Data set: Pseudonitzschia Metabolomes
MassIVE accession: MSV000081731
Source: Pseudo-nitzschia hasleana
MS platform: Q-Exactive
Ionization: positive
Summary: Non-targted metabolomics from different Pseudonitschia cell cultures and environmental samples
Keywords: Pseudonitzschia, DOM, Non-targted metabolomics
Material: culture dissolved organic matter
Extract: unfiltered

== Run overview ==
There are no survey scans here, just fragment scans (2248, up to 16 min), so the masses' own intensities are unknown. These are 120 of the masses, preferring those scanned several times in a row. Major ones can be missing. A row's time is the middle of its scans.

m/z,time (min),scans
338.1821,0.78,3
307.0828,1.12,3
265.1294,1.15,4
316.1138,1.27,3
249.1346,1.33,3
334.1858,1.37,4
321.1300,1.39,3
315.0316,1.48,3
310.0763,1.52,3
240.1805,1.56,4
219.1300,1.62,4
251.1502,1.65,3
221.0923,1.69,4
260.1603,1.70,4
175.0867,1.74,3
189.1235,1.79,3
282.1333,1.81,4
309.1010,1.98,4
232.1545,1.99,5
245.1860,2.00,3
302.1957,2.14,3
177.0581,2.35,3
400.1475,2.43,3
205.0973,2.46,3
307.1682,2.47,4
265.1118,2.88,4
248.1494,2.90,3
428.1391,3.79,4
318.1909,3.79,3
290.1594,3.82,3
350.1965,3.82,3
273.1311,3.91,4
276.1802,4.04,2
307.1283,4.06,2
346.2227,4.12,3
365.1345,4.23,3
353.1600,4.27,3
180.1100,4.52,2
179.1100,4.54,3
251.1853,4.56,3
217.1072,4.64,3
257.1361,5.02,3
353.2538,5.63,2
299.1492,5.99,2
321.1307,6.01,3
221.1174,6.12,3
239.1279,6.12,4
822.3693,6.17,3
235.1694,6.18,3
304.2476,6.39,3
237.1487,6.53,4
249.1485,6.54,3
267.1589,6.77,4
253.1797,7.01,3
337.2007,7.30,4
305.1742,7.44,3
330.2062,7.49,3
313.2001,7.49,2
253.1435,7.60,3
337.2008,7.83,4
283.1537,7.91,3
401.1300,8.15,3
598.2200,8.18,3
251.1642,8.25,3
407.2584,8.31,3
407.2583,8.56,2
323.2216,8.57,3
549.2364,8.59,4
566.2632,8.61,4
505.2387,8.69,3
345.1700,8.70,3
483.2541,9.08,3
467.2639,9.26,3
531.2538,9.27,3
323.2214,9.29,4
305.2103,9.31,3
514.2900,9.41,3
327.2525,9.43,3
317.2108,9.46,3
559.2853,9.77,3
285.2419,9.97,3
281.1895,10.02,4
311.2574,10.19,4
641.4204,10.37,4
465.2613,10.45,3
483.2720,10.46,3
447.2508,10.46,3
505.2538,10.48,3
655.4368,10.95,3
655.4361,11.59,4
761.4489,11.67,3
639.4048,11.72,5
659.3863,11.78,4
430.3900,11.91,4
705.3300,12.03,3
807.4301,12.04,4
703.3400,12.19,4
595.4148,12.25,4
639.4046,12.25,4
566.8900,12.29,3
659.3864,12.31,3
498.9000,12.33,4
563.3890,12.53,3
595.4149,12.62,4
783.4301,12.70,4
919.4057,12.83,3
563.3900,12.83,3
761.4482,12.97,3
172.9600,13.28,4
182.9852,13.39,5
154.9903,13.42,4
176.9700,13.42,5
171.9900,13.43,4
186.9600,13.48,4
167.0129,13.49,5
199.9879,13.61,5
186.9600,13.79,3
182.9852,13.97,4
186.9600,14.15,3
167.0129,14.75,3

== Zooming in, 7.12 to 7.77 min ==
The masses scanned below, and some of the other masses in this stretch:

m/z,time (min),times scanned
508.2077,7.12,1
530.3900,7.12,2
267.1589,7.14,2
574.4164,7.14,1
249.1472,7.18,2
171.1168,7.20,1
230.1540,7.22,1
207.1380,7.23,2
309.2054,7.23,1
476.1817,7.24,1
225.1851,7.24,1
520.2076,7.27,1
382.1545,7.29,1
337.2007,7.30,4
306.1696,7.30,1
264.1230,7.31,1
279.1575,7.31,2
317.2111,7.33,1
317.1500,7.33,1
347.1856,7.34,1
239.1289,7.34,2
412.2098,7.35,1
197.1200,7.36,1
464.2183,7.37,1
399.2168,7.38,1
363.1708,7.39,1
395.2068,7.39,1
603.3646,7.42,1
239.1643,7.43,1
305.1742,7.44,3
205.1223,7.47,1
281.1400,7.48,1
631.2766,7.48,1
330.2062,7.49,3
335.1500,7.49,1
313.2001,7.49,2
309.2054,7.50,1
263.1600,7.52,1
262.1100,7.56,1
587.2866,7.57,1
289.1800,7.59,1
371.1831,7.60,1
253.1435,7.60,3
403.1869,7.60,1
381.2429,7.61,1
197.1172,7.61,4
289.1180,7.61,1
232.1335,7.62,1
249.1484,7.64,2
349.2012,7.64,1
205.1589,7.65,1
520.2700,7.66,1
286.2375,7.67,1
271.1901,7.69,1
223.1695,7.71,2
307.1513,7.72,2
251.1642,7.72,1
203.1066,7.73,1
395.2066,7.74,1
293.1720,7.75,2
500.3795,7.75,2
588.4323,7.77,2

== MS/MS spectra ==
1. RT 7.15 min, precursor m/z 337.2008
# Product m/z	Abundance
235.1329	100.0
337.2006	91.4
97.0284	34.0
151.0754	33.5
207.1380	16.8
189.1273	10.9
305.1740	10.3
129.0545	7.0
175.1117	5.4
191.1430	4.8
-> Composition C19H29O5+; not identified further. (p = 1.00).
Assigned peaks:
  97.0284 C5H5O2+
  129.0545 C6H9O3+
  151.0754 C9H11O2+
  175.1117 C12H15O+
  189.1273 C13H17O+
  191.1430 C13H19O+
  207.1380 C13H19O2+
  235.1329 C14H19O3+
  305.1740 C18H25O4+ (loss of CH4O)
  337.2006 C19H29O5+ (precursor)

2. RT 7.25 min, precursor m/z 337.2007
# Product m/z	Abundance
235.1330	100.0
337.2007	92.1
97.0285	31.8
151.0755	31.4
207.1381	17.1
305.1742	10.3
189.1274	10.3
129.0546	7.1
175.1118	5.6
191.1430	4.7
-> Composition C19H29O5+; not identified further. (p = 1.00).
Assigned peaks:
  97.0285 C5H5O2+
  129.0546 C6H9O3+
  151.0755 C9H11O2+
  175.1118 C12H15O+
  189.1274 C13H17O+
  191.1430 C13H19O+
  207.1381 C13H19O2+
  235.1330 C14H19O3+
  305.1742 C18H25O4+ (loss of CH4O)
  337.2007 C19H29O5+ (precursor)

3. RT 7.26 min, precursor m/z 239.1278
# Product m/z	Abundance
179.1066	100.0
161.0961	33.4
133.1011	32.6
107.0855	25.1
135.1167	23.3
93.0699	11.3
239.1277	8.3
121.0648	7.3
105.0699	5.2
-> Composition C13H19O4+; not identified further. (p = 1.00).
Assigned peaks:
  93.0699 C7H9+
  105.0699 C8H9+
  107.0855 C8H11+
  121.0648 C8H9O+
  133.1011 C10H13+
  135.1167 C10H15+
  161.0961 C11H13O+ (loss of C2H6O3)
  179.1066 C11H15O2+ (loss of C2H4O2)
  239.1277 C13H19O4+ (precursor)

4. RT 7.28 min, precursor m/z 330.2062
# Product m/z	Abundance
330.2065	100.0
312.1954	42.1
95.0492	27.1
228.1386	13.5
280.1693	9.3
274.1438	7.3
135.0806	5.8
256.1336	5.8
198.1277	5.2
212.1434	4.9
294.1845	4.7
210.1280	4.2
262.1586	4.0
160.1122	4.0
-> Composition C20H28NO3+; not identified further. (p = 0.99).
Assigned peaks:
  95.0492 C6H7O+
  135.0806 C9H11O+
  160.1122 C11H14N+
  198.1277 C14H16N+
  210.1280 C15H16N+
  212.1434 C15H18N+
  228.1386 C15H18NO+
  256.1336 C16H18NO2+ (loss of C4H10O)
  262.1586 C19H20N+
  274.1438 C16H20NO3+ (loss of C4H8)
  280.1693 C19H22NO+
  294.1845 C20H24NO+ (loss of 2 H2O)
  312.1954 C20H26NO2+ (loss of H2O)
  330.2065 C20H28NO3+ (precursor)

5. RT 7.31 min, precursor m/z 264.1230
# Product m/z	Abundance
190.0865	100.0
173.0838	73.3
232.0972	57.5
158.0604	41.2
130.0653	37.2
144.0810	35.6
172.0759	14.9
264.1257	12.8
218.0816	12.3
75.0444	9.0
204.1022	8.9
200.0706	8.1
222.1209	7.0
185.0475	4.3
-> Composition C14H18NO4+; not identified further. (p = 0.99).
Assigned peaks:
  75.0444 C3H7O2+
  130.0653 C9H8N+
  144.0810 C10H10N+
  158.0604 C10H8NO+
  172.0759 C11H10NO+ (loss of C3H8O3)
  173.0838 C11H11NO+•
  190.0865 C11H12NO2+ (loss of C3H6O2)
  200.0706 C12H10NO2+
  204.1022 C12H14NO2+ (loss of C2H4O2)
  218.0816 C12H12NO3+ (loss of C2H6O)
  232.0972 C13H14NO3+ (loss of CH4O)
  264.1257 C14H18NO4+ (precursor)

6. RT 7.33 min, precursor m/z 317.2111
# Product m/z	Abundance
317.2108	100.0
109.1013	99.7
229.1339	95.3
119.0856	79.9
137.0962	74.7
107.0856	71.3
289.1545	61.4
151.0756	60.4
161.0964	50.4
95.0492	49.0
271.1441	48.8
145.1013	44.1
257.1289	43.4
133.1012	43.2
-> C20H29O3+; most likely C20H28O3 as [M+H]+. No structure assigned. (p = 0.76).
Ranked candidates for C20H28O3 [M+H]+:
  0.09 hydroxyretinoate, CC(C=CC1=C(C)C(O)CCC1(C)C)=CC=CC(C)=CC(=O)O
  0.07 CC(C=CC1=C(C)C(=O)C(O)CC1(C)C)=CC=CC(C)=CCO
  0.05 CC(C=CC=C(C)C=CC(=O)C1(C)CC(O)CC1(C)C)=CC=O
  0.03 CC(C=CC=C(C)C=CC12OC1(C)CC(O)CC2(C)C)=CC=O (in silico)
  0.76 not listed
Assigned peaks:
  95.0492 C6H7O+
  107.0856 C8H11+
  109.1013 C8H13+
  119.0856 C9H11+
  133.1012 C10H13+
  137.0962 C9H13O+
  145.1013 C11H13+
  151.0756 C9H11O2+
  161.0964 C11H13O+
  317.2108 C20H29O3+ (precursor)

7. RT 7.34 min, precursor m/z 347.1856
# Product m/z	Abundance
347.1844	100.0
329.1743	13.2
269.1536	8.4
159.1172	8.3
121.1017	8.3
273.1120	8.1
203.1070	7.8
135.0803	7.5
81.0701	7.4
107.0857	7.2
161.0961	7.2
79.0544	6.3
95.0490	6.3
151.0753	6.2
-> Composition C20H27O5+; not identified further. (p = 0.99).
Assigned peaks:
  79.0544 C6H7+
  81.0701 C6H9+
  95.0490 C6H7O+
  107.0857 C8H11+
  121.1017 C9H13+
  135.0803 C9H11O+
  151.0753 C9H11O2+
  159.1172 C12H15+
  161.0961 C11H13O+
  203.1070 C13H15O2+
  269.1536 C18H21O2+ (loss of C2H6O3)
  273.1120 C16H17O4+ (loss of C4H10O)
  329.1743 C20H25O4+ (loss of H2O)
  347.1844 C20H27O5+ (precursor)

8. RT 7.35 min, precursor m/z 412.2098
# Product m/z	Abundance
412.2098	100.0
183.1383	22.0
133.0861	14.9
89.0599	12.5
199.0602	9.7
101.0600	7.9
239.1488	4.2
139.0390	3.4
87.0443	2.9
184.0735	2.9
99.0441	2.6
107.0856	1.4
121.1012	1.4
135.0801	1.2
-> Small ions: 139.0390 C7H7O3+, 135.0801 C9H11O+, 133.0861 C6H13O3+, 121.1012 C9H13+, 107.0856 C8H11+, 101.0600 C5H9O2+, 99.0441 C5H7O2+, 89.0599 C4H9O2+, 87.0443 C4H7O2+. Possible markers: 133.0861 (polyethylene glycol unit), 89.0599 (polyethylene glycol unit). Ranked ion formulas (unconfirmed): C17H35NO8P+ 0.09. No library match.

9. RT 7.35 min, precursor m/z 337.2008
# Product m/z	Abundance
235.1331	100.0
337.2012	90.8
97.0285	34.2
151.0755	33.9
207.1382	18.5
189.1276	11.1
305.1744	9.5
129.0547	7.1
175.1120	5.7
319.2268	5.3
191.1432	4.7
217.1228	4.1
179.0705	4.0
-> Composition C19H29O5+; not identified further. (p = 1.00).
Assigned peaks:
  97.0285 C5H5O2+
  129.0547 C6H9O3+
  151.0755 C9H11O2+
  175.1120 C12H15O+
  179.0705 C10H11O3+
  189.1276 C13H17O+
  191.1432 C13H19O+
  207.1382 C13H19O2+
  217.1228 C14H17O2+
  235.1331 C14H19O3+
  305.1744 C18H25O4+ (loss of CH4O)
  337.2012 C19H29O5+ (precursor)

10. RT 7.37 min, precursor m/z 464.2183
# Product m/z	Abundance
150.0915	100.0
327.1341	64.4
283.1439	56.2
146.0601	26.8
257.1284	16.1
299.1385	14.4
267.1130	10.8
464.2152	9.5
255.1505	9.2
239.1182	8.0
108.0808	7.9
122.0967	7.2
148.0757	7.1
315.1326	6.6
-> Composition C26H30N3O5+; not identified further. (p = 0.98). Class: Tetrapyrroles and derivatives.
Assigned peaks:
  108.0808 C7H10N+
  122.0967 C8H12N+
  146.0601 C9H8NO+
  148.0757 C9H10NO+
  150.0915 C9H12NO+
  239.1182 C15H15N2O+
  257.1284 C15H17N2O2+
  267.1130 C16H15N2O2+
  283.1439 C17H19N2O2+
  299.1385 C17H19N2O3+
  327.1341 C18H19N2O4+
  464.2152 C26H30N3O5+ (precursor)

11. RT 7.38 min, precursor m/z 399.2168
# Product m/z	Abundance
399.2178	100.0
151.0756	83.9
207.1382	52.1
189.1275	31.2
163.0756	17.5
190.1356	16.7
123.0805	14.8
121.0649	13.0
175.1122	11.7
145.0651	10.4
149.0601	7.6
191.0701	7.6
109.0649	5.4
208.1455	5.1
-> Composition C24H31O5+; not identified further. (p = 1.00).
Assigned peaks:
  109.0649 C7H9O+
  121.0649 C8H9O+
  123.0805 C8H11O+
  145.0651 C10H9O+
  149.0601 C9H9O2+
  151.0756 C9H11O2+
  163.0756 C10H11O2+
  175.1122 C12H15O+
  189.1275 C13H17O+
  190.1356 C13H18O+•
  191.0701 C11H11O3+
  207.1382 C13H19O2+
  399.2178 C24H31O5+ (precursor)

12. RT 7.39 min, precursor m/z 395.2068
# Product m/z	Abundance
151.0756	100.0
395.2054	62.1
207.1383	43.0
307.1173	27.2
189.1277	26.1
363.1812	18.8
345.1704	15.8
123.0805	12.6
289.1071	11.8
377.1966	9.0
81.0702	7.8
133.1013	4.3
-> C21H31O7+; most likely C21H30O7 as [M+H]+. No structure assigned. (p = 0.79).
Assigned peaks:
  81.0702 C6H9+
  123.0805 C8H11O+
  133.1013 C10H13+
  151.0756 C9H11O2+
  189.1277 C13H17O+
  207.1383 C13H19O2+
  307.1173 C16H19O6+ (loss of C5H12O)
  345.1704 C20H25O5+
  363.1812 C20H27O6+ (loss of CH4O)
  377.1966 C21H29O6+ (loss of H2O)
  395.2054 C21H31O7+ (precursor)

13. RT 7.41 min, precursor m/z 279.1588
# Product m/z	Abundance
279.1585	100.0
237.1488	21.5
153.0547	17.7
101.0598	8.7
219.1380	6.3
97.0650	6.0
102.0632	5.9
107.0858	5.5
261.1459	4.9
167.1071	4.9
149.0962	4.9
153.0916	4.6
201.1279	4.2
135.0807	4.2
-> Composition C16H23O4+; not identified further. (p = 1.00).
Assigned peaks:
  97.0650 C6H9O+
  101.0598 C5H9O2+
  107.0858 C8H11+
  135.0807 C9H11O+
  149.0962 C10H13O+
  153.0547 C8H9O3+
  153.0916 C9H13O2+
  167.1071 C10H15O2+
  201.1279 C14H17O+ (loss of C2H6O3)
  219.1380 C14H19O2+ (loss of C2H4O2)
  237.1488 C14H21O3+ (loss of C2H2O)
  279.1585 C16H23O4+ (precursor)

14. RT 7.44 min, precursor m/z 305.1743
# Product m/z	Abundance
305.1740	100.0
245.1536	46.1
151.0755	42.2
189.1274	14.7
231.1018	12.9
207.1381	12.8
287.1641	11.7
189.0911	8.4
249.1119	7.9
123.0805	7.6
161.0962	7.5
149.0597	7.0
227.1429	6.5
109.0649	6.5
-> Composition C18H25O4+; not identified further. (p = 0.99).
Assigned peaks:
  109.0649 C7H9O+
  123.0805 C8H11O+
  149.0597 C9H9O2+
  151.0755 C9H11O2+
  161.0962 C11H13O+
  189.0911 C12H13O2+
  189.1274 C13H17O+
  207.1381 C13H19O2+ (loss of C5H6O2)
  227.1429 C16H19O+ (loss of C2H6O3)
  231.1018 C14H15O3+ (loss of C4H10O)
  245.1536 C16H21O2+ (loss of C2H4O2)
  249.1119 C14H17O4+ (loss of C4H8)
  287.1641 C18H23O3+ (loss of H2O)
  305.1740 C18H25O4+ (precursor)

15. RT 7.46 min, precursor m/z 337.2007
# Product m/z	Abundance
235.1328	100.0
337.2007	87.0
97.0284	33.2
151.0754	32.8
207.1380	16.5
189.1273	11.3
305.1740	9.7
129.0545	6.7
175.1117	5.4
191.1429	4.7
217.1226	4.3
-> Composition C19H29O5+; not identified further. (p = 1.00).
Assigned peaks:
  97.0284 C5H5O2+
  129.0545 C6H9O3+
  151.0754 C9H11O2+
  175.1117 C12H15O+
  189.1273 C13H17O+
  191.1429 C13H19O+
  207.1380 C13H19O2+
  217.1226 C14H17O2+
  235.1328 C14H19O3+
  305.1740 C18H25O4+ (loss of CH4O)
  337.2007 C19H29O5+ (precursor)

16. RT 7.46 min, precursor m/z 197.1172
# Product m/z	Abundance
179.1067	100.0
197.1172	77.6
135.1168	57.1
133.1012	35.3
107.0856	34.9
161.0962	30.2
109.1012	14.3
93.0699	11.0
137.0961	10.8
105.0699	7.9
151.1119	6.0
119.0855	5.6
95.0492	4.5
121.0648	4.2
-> Level 2: Loliolide | C11H16O3 | [M+H]+ | CC1(C)CC(O)CC2(C)OC(=O)C=C12. Belongs to Benzofurans.
Assigned peaks:
  93.0699 C7H9+
  95.0492 C6H7O+
  105.0699 C8H9+ (loss of C3H8O3)
  107.0856 C8H11+ (loss of C3H6O3)
  109.1012 C8H13+ (loss of C3H4O3)
  119.0855 C9H11+ (loss of C2H6O3)
  121.0648 C8H9O+ (loss of C3H8O2)
  133.1012 C10H13+ (loss of CH2O2 + H2O)
  135.1168 C10H15+ (loss of CH2O3)
  137.0961 C9H13O+ (loss of C2H4O2)
  151.1119 C10H15O+ (loss of CH2O2)
  161.0962 C11H13O+ (loss of 2 H2O)
  179.1067 C11H15O2+ (loss of H2O)
  197.1172 C11H17O3+ (precursor)

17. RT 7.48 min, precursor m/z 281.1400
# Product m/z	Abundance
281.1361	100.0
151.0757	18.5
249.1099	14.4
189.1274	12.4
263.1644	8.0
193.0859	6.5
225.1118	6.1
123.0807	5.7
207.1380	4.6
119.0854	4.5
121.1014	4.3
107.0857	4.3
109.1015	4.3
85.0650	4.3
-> Small ions: 151.0757 C9H11O2+, 123.0807 C8H11O+, 121.1014 C9H13+, 119.0854 C9H11+, 109.1015 C8H13+, 107.0857 C8H11+, 85.0650 C5H9O+. Formula: undetermined. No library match.

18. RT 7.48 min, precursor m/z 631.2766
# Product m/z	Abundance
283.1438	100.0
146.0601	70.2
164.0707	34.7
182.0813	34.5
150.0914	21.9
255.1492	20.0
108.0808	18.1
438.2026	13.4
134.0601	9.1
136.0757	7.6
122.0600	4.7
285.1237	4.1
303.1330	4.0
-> C34H39N4O8+; most likely C34H38N4O8 as [M+H]+. No structure assigned. (p = 0.99). Class: Tetrapyrroles and derivatives.
Ranked candidates for C34H38N4O8 [M+H]+:
  0.13 Brassica napus non-fluorescent chlorophyll catabolite 3, C=CC1=C(C)C(Cc2[nH]c(C3c4[nH]c(Cc5[nH]c(C=O)c(C)c5CCO)c(C)c4C(=O)C3C(=O)O)c(CCC(=O)O)c2C)NC1=O
  0.11 CCc1c(Cc2[nH]c3c(c2C)C(=O)C(C(=O)O)C3c2[nH]c(CC3NC(=O)C(C4CO4)=C3C)c(C)c2CCC(=O)O)[nH]c(C=O)c1C (in silico)
  0.76 not listed
Assigned peaks:
  108.0808 C7H10N+
  122.0600 C7H8NO+
  134.0601 C8H8NO+
  136.0757 C8H10NO+
  146.0601 C9H8NO+
  150.0914 C9H12NO+
  164.0707 C9H10NO2+
  182.0813 C9H12NO3+
  255.1492 C16H19N2O+
  283.1438 C17H19N2O2+
  285.1237 C16H17N2O3+
  438.2026 C24H28N3O5+

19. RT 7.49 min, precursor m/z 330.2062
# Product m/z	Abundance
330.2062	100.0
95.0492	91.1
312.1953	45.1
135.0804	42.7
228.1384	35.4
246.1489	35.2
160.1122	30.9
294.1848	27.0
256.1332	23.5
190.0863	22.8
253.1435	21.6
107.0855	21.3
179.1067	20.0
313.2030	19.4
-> Composition C20H28NO3+; not identified further. (p = 0.99).
Assigned peaks:
  95.0492 C6H7O+
  107.0855 C8H11+
  135.0804 C9H11O+
  160.1122 C11H14N+
  179.1067 C11H15O2+
  190.0863 C11H12NO2+
  228.1384 C15H18NO+
  246.1489 C15H20NO2+ (loss of C5H8O)
  256.1332 C16H18NO2+ (loss of C4H10O)
  294.1848 C20H24NO+ (loss of 2 H2O)
  312.1953 C20H26NO2+ (loss of H2O)
  313.2030 C20H27NO2+•
  330.2062 C20H28NO3+ (precursor)

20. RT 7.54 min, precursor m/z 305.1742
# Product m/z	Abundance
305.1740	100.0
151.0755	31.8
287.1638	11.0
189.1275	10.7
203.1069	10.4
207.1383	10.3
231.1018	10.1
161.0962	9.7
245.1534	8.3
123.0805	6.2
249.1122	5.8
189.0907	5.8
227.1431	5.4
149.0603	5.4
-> Composition C18H25O4+; not identified further. (p = 0.99).
Assigned peaks:
  123.0805 C8H11O+
  149.0603 C9H9O2+
  151.0755 C9H11O2+
  161.0962 C11H13O+
  189.0907 C12H13O2+
  189.1275 C13H17O+
  203.1069 C13H15O2+
  207.1383 C13H19O2+ (loss of C5H6O2)
  227.1431 C16H19O+ (loss of C2H6O3)
  231.1018 C14H15O3+ (loss of C4H10O)
  245.1534 C16H21O2+ (loss of C2H4O2)
  249.1122 C14H17O4+ (loss of C4H8)
  287.1638 C18H23O3+ (loss of H2O)
  305.1740 C18H25O4+ (precursor)

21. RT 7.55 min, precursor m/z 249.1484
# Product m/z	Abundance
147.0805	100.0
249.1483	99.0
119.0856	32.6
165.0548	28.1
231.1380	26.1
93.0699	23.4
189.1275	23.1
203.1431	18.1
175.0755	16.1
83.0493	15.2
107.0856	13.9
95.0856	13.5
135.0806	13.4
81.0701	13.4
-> Composition C15H21O3+; not identified further. (p = 1.00).
Assigned peaks:
  81.0701 C6H9+
  83.0493 C5H7O+
  93.0699 C7H9+
  95.0856 C7H11+
  107.0856 C8H11+
  119.0856 C9H11+
  135.0806 C9H11O+
  147.0805 C10H11O+
  165.0548 C9H9O3+ (loss of C6H12)
  175.0755 C11H11O2+ (loss of C4H10O)
  189.1275 C13H17O+ (loss of C2H4O2)
  203.1431 C14H19O+ (loss of CH2O2)
  231.1380 C15H19O2+ (loss of H2O)
  249.1483 C15H21O3+ (precursor)

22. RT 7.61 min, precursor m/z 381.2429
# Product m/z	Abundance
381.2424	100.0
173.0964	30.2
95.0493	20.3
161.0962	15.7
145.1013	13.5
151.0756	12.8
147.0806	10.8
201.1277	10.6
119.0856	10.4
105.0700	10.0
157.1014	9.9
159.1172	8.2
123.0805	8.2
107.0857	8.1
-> Composition C25H33O3+; not identified further. (p = 0.96).
Assigned peaks:
  95.0493 C6H7O+
  105.0700 C8H9+
  107.0857 C8H11+
  119.0856 C9H11+
  123.0805 C8H11O+
  145.1013 C11H13+
  147.0806 C10H11O+
  151.0756 C9H11O2+
  157.1014 C12H13+
  159.1172 C12H15+
  161.0962 C11H13O+
  173.0964 C12H13O+
  201.1277 C14H17O+
  381.2424 C25H33O3+ (precursor)

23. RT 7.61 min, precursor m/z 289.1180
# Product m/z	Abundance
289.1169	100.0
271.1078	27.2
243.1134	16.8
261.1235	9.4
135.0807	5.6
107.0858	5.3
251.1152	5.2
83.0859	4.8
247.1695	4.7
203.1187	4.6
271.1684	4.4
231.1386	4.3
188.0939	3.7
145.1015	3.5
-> C15H17N2O4+; most likely C15H16N2O4 as [M+H]+. No structure assigned. (p = 0.92).
Assigned peaks:
  83.0859 C6H11+
  107.0858 C8H11+
  135.0807 C9H11O+
  145.1015 C11H13+
  188.0939 C11H12N2O+•
  203.1187 C12H15N2O+ (loss of C3H2O3)
  243.1134 C14H15N2O2+ (loss of CH2O2)
  261.1235 C14H17N2O3+ (loss of CO)
  271.1078 C15H15N2O3+ (loss of H2O)
  289.1169 C15H17N2O4+ (precursor)

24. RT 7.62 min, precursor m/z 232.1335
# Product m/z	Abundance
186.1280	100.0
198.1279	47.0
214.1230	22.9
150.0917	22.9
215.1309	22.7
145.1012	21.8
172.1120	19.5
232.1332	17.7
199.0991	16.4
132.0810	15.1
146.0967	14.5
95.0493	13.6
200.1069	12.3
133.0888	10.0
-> C14H18NO2+; most likely C14H17NO2 as [M+H]+. No structure assigned. (p = 0.84).
Assigned peaks:
  95.0493 C6H7O+
  132.0810 C9H10N+
  145.1012 C11H13+ (loss of C3H5NO2)
  146.0967 C10H12N+ (loss of C4H6O2)
  150.0917 C9H12NO+ (loss of C5H6O)
  172.1120 C12H14N+ (loss of C2H4O2)
  186.1280 C13H16N+ (loss of CH2O2)
  199.0991 C13H13NO+•
  200.1069 C13H14NO+ (loss of CH4O)
  214.1230 C14H16NO+ (loss of H2O)
  215.1309 C14H17NO+•
  232.1332 C14H18NO2+ (precursor)

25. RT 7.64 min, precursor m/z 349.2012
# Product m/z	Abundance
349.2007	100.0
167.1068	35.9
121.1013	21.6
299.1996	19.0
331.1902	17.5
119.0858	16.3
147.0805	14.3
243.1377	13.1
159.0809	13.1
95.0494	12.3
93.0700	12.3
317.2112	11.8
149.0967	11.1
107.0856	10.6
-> Composition C20H29O5+; not identified further. (p = 1.00).
Assigned peaks:
  93.0700 C7H9+
  95.0494 C6H7O+
  107.0856 C8H11+
  119.0858 C9H11+
  121.1013 C9H13+
  147.0805 C10H11O+
  149.0967 C10H13O+
  159.0809 C11H11O+
  167.1068 C10H15O2+
  243.1377 C16H19O2+
  331.1902 C20H27O4+ (loss of H2O)
  349.2007 C20H29O5+ (precursor)

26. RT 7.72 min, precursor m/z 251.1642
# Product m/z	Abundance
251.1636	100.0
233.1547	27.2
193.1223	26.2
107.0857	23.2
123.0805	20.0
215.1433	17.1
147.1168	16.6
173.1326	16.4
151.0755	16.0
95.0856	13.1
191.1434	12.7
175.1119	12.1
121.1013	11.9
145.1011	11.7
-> Level 3: related to the [M+H-2H2O]+ ion of Dihydroartemisinin, CC1CCC2C(C)C(O)OC3OC4(C)CCC1C32OO4, with +H2 (+2.0157 Da). Ion formula C15H23O3+. The link is tentative.
Assigned peaks:
  95.0856 C7H11+
  107.0857 C8H11+
  121.1013 C9H13+
  123.0805 C8H11O+
  145.1011 C11H13+
  147.1168 C11H15+
  151.0755 C9H11O2+
  173.1326 C13H17+ (loss of C2H6O3)
  175.1119 C12H15O+ (loss of C3H8O2)
  191.1434 C13H19O+ (loss of C2H4O2)
  193.1223 C12H17O2+ (loss of C3H6O)
  215.1433 C15H19O+ (loss of 2 H2O)
  233.1547 C15H21O2+ (loss of H2O)
  251.1636 C15H23O3+ (precursor)

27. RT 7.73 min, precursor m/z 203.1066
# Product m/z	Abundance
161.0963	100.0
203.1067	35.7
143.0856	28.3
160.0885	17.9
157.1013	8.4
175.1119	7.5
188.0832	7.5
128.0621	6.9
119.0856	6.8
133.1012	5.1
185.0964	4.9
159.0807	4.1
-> Composition C13H15O2+; not identified further. (p = 1.00).
Assigned peaks:
  119.0856 C9H11+ (loss of C4H4O2)
  133.1012 C10H13+ (loss of C3H2O2)
  143.0856 C11H11+ (loss of C2H4O2)
  157.1013 C12H13+ (loss of CH2O2)
  159.0807 C11H11O+ (loss of C2H4O)
  160.0885 C11H12O+•
  161.0963 C11H13O+ (loss of C2H2O)
  175.1119 C12H15O+ (loss of CO)
  185.0964 C13H13O+ (loss of H2O)
  203.1067 C13H15O2+ (precursor)

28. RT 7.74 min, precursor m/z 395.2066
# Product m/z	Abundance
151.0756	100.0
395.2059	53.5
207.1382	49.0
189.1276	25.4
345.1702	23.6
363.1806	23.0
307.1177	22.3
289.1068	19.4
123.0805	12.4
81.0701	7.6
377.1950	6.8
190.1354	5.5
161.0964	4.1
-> C21H31O7+; most likely C21H30O7 as [M+H]+. No structure assigned. (p = 0.79).
Assigned peaks:
  81.0701 C6H9+
  123.0805 C8H11O+
  151.0756 C9H11O2+
  161.0964 C11H13O+
  189.1276 C13H17O+
  207.1382 C13H19O2+
  307.1177 C16H19O6+ (loss of C5H12O)
  345.1702 C20H25O5+
  363.1806 C20H27O6+ (loss of CH4O)
  377.1950 C21H29O6+ (loss of H2O)
  395.2059 C21H31O7+ (precursor)

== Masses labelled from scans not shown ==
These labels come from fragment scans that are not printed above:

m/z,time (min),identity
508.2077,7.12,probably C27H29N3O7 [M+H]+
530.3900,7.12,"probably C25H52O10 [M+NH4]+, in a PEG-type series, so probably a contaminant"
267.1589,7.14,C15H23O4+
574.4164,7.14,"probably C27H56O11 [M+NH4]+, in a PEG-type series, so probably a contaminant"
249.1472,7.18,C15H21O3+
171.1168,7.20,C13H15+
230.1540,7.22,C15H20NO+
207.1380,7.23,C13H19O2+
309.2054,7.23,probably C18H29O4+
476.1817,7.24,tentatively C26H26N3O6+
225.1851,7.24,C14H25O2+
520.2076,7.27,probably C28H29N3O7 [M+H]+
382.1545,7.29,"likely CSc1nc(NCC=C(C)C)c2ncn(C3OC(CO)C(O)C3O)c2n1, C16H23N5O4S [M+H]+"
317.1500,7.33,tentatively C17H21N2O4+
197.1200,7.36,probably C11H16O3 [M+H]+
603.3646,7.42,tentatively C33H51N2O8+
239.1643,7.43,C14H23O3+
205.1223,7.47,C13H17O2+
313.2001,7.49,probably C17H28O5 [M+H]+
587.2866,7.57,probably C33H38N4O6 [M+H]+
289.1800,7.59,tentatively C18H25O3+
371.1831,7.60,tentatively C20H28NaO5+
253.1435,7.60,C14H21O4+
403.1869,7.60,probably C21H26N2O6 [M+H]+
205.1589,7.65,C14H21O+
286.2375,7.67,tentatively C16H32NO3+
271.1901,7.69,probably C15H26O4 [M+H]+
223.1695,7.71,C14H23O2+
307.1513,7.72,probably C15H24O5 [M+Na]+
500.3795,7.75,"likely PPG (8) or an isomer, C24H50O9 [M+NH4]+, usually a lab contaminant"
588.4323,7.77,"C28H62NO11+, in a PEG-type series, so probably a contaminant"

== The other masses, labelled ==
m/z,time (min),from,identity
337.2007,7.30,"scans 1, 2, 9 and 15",C19H29O5+
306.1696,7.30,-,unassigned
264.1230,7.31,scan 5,C14H18NO4+
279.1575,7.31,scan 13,C16H23O4+
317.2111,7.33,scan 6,probably C20H28O3 [M+H]+
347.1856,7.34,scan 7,C20H27O5+
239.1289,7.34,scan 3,C13H19O4+
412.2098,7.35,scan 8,unassigned
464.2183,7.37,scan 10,C26H30N3O5+
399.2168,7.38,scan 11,C24H31O5+
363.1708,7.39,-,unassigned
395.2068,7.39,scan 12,probably C21H30O7 [M+H]+
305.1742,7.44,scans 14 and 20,C18H25O4+
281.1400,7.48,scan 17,unassigned
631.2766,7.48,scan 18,probably C34H38N4O8 [M+H]+
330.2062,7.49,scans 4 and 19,C20H28NO3+
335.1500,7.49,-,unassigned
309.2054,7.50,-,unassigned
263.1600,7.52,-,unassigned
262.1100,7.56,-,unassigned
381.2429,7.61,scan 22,C25H33O3+
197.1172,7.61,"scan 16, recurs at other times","putatively Loliolide, C11H16O3 [M+H]+ (perhaps background, or a peak's tail)"
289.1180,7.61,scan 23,probably C15H16N2O4 [M+H]+
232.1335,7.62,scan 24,probably C14H17NO2 [M+H]+
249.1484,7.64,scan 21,C15H21O3+
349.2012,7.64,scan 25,C20H29O5+
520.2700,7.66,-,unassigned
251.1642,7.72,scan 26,C15H23O3+
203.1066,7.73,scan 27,C13H15O2+
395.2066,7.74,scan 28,probably C21H30O7 [M+H]+
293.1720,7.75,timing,probably [M+Na]+ of the molecule that gives 271.1901 (C15H26O4)

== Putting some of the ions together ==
- At 7.69 min, 2 masses probably come from one molecule, C15H26O4: 271.1901 [M+H]+ and 293.1720 [M+Na]+.